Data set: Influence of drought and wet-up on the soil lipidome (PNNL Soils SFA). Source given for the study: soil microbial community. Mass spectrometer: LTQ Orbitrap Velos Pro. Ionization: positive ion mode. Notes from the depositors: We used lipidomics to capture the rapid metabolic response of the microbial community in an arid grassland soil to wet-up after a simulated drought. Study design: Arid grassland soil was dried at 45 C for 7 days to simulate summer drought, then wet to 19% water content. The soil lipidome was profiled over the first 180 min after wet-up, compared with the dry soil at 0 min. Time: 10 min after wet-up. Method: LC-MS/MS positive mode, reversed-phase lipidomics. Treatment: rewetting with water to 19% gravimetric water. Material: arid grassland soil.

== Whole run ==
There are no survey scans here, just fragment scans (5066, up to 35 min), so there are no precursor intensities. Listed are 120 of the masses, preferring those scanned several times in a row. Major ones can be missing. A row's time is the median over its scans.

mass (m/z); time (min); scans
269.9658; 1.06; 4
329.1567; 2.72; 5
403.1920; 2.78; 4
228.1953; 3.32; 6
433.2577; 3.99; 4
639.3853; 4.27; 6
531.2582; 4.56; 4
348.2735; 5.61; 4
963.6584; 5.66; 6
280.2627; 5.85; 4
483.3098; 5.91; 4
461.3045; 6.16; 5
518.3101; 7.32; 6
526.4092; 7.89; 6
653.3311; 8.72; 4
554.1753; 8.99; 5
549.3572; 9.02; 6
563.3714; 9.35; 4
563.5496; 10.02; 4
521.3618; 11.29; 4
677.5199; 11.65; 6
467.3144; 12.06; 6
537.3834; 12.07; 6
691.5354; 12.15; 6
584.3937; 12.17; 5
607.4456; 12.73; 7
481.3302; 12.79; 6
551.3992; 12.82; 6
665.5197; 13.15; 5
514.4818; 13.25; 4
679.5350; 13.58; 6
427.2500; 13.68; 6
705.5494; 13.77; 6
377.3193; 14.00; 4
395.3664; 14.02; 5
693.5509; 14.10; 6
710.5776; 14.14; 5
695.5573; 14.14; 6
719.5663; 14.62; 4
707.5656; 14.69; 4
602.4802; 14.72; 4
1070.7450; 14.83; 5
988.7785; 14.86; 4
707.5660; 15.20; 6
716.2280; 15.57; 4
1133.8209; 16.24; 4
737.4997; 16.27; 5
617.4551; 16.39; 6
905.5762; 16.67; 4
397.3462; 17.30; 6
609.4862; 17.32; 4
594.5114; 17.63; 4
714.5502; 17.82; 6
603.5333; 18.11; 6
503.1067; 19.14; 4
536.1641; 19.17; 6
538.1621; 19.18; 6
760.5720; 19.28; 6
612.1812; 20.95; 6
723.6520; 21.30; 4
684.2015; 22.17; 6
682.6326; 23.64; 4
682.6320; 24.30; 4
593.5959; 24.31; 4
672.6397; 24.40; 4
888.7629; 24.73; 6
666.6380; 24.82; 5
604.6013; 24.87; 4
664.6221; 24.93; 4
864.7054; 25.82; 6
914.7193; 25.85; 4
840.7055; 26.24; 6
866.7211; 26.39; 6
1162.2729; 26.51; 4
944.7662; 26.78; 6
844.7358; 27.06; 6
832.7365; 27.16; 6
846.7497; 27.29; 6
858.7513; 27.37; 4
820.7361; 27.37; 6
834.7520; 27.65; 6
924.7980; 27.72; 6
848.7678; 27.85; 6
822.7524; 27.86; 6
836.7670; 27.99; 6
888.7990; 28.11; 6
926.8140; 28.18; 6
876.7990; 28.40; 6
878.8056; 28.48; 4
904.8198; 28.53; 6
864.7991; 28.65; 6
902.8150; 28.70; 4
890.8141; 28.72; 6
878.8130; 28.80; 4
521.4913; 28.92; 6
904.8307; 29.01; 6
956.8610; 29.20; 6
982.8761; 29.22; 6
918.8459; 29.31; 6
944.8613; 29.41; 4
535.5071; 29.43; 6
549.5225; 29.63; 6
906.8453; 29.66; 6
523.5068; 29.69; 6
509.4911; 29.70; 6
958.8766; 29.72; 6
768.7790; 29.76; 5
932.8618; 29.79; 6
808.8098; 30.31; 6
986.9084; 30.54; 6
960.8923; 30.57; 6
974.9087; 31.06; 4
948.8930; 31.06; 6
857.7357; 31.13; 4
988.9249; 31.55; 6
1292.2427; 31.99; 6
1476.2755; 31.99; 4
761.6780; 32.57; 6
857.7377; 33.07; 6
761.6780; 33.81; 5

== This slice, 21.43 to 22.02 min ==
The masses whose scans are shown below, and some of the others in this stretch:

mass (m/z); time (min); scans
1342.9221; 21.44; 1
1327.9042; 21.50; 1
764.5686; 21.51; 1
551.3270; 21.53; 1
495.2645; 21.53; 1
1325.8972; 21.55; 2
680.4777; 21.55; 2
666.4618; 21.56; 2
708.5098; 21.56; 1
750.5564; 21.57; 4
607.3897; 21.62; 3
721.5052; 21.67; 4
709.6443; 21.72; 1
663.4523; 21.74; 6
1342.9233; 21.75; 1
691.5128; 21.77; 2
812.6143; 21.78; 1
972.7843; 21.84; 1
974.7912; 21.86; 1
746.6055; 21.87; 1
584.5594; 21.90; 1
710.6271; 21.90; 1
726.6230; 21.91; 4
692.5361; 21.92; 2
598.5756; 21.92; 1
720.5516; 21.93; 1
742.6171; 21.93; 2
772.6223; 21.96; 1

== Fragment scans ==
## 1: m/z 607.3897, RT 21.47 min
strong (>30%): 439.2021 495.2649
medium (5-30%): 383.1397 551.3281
Ion C38H56O4P+, likely [M+H]+ of C38H55O4P; structure open. Confidence 0.88. Class: Organic phosphoric acids and derivatives.
Ranked candidates for C38H55O4P [M+H]+:
- CC(C)(C)c1ccc(OP(=O)(Oc2ccc(C(C)(C)C)cc2C(C)(C)C)Oc2ccc(C(C)(C)C)cc2C(C)(C)C)cc1 (in silico) (0.16)
- (2-tert-butylphenyl) bis(2,4-ditert-butylphenyl) phosphate, CC(C)(C)c1ccc(OP(=O)(Oc2ccccc2C(C)(C)C)Oc2ccc(C(C)(C)C)cc2C(C)(C)C)c(C(C)(C)C)c1 (0.04)
- not listed (0.80)
Peaks:
- m/z 551.3281 C34H48O4P+
- m/z 495.2649 C30H40O4P+
- m/z 439.2021 C26H32O4P+
- m/z 383.1397 C22H24O4P+

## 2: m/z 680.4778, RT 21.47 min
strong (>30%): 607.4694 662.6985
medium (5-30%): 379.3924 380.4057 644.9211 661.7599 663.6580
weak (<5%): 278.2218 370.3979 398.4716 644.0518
Best ion formula, uncertain: C42H67NO4P+. This ion alone may not settle the call.

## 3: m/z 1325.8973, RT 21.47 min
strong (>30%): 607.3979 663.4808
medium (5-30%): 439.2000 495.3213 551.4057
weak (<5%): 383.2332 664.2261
Ion formula C84H127O8P2+; adduct and structure open. This ion alone may not settle the call. Some main peaks are unassigned, so the spectrum may be mixed.

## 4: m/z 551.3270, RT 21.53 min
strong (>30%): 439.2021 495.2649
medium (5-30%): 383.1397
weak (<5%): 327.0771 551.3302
Ion C34H48O4P+, likely [M+H]+ of C34H47O4P; structure open. Confidence 0.75.
Ranked candidates for C34H47O4P [M+H]+:
- bis(2,4-ditert-butylphenyl) phenyl phosphate, CC(C)(C)c1ccc(OP(=O)(Oc2ccccc2)Oc2ccc(C(C)(C)C)cc2C(C)(C)C)c(C(C)(C)C)c1 (0.28)
- CC(C)(C)c1ccc(OP(=O)(Oc2ccc(C(C)(C)C)cc2)Oc2ccc(C(C)(C)C)cc2C(C)(C)C)cc1 (in silico) (0.03)
- not listed (0.69)
Peaks:
- m/z 551.3302 precursor
- m/z 495.2649 C30H40O4P+
- m/z 439.2021 C26H32O4P+
- m/z 383.1397 C22H24O4P+

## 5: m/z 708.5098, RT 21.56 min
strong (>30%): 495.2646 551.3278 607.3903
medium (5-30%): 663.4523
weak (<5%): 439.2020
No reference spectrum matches. Candidate ion formulas, none certain: C44H71NO4P+, score 0.14. Neutral losses: C2H7N to 663.4523.

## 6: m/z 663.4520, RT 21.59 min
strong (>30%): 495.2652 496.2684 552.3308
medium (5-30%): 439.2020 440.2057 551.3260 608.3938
Best ion formula, uncertain: C42H64O4P+. A better scan would help confirm this. Some main peaks are unassigned, so the spectrum may be mixed.

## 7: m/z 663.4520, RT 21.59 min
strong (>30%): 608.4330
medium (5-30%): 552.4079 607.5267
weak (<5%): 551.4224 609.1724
Tentatively Tris(2,4-di-tert-butylphenyl)phosphate, CC(C)(C)c1ccc(OP(=O)(Oc2ccc(C(C)(C)C)cc2C(C)(C)C)Oc2ccc(C(C)(C)C)cc2C(C)(C)C)c(C(C)(C)C)c1 (C42H63O4P, [M+H]+). A better scan would help confirm this. Confidence 0.61.
Ranked candidates for C42H63O4P [M+H]+:
- Tris(2,4-di-tert-butylphenyl)phosphate, CC(C)(C)c1ccc(OP(=O)(Oc2ccc(C(C)(C)C)cc2C(C)(C)C)Oc2ccc(C(C)(C)C)cc2C(C)(C)C)c(C(C)(C)C)c1 (0.61)
- tris(3,5-ditert-butylphenyl) phosphate, CC(C)(C)c1cc(OP(=O)(Oc2cc(C(C)(C)C)cc(C(C)(C)C)c2)Oc2cc(C(C)(C)C)cc(C(C)(C)C)c2)cc(C(C)(C)C)c1 (0.03)
- not listed (0.36)
Peaks:
- m/z 608.4330 C39H61O3P+•

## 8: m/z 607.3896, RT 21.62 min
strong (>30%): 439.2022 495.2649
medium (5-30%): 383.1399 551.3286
Ion C38H56O4P+, likely [M+H]+ of C38H55O4P; structure open. Confidence 0.88. Class: Organic phosphoric acids and derivatives.
Ranked candidates for C38H55O4P [M+H]+:
- CC(C)(C)c1ccc(OP(=O)(Oc2ccc(C(C)(C)C)cc2C(C)(C)C)Oc2ccc(C(C)(C)C)cc2C(C)(C)C)cc1 (in silico) (0.16)
- (2-tert-butylphenyl) bis(2,4-ditert-butylphenyl) phosphate, CC(C)(C)c1ccc(OP(=O)(Oc2ccccc2C(C)(C)C)Oc2ccc(C(C)(C)C)cc2C(C)(C)C)c(C(C)(C)C)c1 (0.04)
- not listed (0.80)
Peaks:
- m/z 551.3286 C34H48O4P+
- m/z 495.2649 C30H40O4P+
- m/z 439.2022 C26H32O4P+
- m/z 383.1399 C22H24O4P+

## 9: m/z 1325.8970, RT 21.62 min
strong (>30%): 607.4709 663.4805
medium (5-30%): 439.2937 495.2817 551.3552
Best ion formula, uncertain: C84H127O8P2+. This ion alone may not settle the call. Some main peaks are unassigned, so the spectrum may be mixed.

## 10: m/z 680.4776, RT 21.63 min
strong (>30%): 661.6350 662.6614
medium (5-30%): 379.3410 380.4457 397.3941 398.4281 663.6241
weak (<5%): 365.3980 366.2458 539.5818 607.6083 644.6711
Best ion formula, uncertain: C42H67NO4P+. This ion alone may not settle the call. Some main peaks are unassigned, so the spectrum may be mixed.

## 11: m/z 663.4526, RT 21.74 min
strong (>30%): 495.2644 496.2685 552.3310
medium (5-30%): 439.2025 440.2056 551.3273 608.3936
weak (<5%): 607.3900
Ion formula C42H64O4P+; adduct and structure open.

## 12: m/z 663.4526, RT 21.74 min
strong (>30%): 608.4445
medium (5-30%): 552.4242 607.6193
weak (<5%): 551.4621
Ion formula C42H64O4P+; adduct and structure open. A better scan would help confirm this. Some main peaks are unassigned, so the spectrum may be mixed.

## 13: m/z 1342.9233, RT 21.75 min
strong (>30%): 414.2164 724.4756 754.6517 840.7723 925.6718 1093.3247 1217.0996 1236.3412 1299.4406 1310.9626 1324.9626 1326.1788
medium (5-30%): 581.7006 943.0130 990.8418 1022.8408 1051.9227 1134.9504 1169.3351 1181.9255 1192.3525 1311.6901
Ion formula C84H130NO8P2+; adduct and structure open. This ion alone may not settle the call.

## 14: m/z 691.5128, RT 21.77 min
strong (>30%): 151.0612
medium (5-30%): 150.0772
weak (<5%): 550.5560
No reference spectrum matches. No formula scored well. Small ions: 151.0612 C6H7N4O+, 150.0772 C6H8N5+.

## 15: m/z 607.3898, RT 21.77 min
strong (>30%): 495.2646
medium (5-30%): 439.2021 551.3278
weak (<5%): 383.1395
Ion C38H56O4P+, likely [M+H]+ of C38H55O4P; structure open. Confidence 0.88. Class: Organic phosphoric acids and derivatives.
Ranked candidates for C38H55O4P [M+H]+:
- CC(C)(C)c1ccc(OP(=O)(Oc2ccc(C(C)(C)C)cc2C(C)(C)C)Oc2ccc(C(C)(C)C)cc2C(C)(C)C)cc1 (in silico) (0.16)
- (2-tert-butylphenyl) bis(2,4-ditert-butylphenyl) phosphate, CC(C)(C)c1ccc(OP(=O)(Oc2ccccc2C(C)(C)C)Oc2ccc(C(C)(C)C)cc2C(C)(C)C)c(C(C)(C)C)c1 (0.04)
- not listed (0.80)
Peaks:
- m/z 551.3278 C34H48O4P+
- m/z 495.2646 C30H40O4P+
- m/z 439.2021 C26H32O4P+

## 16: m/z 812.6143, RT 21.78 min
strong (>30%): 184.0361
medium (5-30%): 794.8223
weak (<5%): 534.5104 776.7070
Ion C46H87NO8P+, likely [M+H]+ of C46H86NO8P; structure open. Confidence 0.79. Class: Glycerophospholipids.
Peaks:
- m/z 184.0361 C4H11NO5P+

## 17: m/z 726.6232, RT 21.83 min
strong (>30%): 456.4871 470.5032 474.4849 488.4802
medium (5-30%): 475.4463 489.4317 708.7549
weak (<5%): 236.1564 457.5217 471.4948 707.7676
Ion formula C43H84NO7+; adduct and structure open. A better scan would help confirm this.

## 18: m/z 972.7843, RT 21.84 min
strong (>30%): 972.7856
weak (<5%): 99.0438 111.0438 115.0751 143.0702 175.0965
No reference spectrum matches. No formula scored well. Small ions: 143.0702 C7H11O3+, 115.0751 C6H11O2+, 111.0438 C6H7O2+, 99.0438 C5H7O2+.

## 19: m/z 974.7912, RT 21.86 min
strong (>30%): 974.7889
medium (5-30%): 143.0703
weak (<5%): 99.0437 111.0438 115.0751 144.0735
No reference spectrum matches. No formula scored well. Small ions: 143.0703 C7H11O3+, 115.0751 C6H11O2+, 111.0438 C6H7O2+, 99.0437 C5H7O2+.

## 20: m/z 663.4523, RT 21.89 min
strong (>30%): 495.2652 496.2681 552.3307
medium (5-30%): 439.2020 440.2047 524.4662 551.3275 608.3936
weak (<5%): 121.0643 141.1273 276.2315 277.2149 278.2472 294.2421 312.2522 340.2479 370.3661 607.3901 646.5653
Ion formula C42H64O4P+; adduct and structure open. Some main peaks are unassigned, so the spectrum may be mixed.

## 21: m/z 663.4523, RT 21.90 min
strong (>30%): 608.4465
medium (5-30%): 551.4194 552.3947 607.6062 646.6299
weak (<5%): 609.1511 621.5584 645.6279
Ion formula C42H64O4P+; adduct and structure open. A better scan would help confirm this. Some main peaks are unassigned, so the spectrum may be mixed.

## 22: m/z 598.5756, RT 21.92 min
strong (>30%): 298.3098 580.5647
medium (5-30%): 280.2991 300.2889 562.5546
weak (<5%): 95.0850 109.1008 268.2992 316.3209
Tentatively the lipid Cer 37:0;O3 (C37H75NO4, [M+H]+). Confidence 0.60.
Peaks:
- m/z 580.5647 C37H74NO3+
- m/z 562.5546 C37H72NO2+
- m/z 300.2889 C18H38NO2+
- m/z 298.3098 C19H40NO+
- m/z 280.2991 C19H38N+

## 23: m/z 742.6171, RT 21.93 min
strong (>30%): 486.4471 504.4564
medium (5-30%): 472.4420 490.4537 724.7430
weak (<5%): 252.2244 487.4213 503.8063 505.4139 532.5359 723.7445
Ion formula C43H84NO8+; adduct and structure open. A better scan would help confirm this.

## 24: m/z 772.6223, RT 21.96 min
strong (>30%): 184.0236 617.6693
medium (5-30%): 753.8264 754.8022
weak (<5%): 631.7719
Best ion formula, uncertain: C44H87NO7P+. A better scan would help confirm this.

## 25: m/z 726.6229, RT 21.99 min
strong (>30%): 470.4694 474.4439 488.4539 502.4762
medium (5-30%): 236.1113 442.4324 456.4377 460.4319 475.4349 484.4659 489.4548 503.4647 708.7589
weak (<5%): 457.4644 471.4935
Ion formula C43H84NO7+; adduct and structure open. A better scan would help confirm this.

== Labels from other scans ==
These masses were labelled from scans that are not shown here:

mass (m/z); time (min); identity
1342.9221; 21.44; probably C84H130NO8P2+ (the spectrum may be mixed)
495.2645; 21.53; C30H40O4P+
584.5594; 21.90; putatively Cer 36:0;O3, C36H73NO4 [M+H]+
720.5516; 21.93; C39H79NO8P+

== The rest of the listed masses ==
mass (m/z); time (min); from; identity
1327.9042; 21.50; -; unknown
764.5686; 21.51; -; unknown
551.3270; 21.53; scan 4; probably C34H47O4P [M+H]+
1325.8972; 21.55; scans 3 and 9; probably C84H127O8P2+ (the spectrum may be mixed)
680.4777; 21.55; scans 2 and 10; tentatively C42H67NO4P+
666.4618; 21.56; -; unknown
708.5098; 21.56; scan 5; unknown
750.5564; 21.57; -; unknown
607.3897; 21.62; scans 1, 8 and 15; probably C38H55O4P [M+H]+
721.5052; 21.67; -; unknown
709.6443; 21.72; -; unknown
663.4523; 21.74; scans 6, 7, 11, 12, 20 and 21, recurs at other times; tentatively Tris(2,4-di-tert-butylphenyl)phosphate, C42H63O4P [M+H]+, usually a lab contaminant (perhaps background, or a peak's tail)
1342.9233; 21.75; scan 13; probably C84H130NO8P2+
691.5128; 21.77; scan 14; unknown
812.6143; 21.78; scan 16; probably C46H86NO8P [M+H]+
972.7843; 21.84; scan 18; unknown
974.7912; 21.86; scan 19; unknown
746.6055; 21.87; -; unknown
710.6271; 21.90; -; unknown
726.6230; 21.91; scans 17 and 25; probably C43H84NO7+
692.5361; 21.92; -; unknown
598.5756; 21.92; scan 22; tentatively Cer 37:0;O3, C37H75NO4 [M+H]+
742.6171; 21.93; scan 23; probably C43H84NO8+
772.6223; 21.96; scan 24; tentatively C44H87NO7P+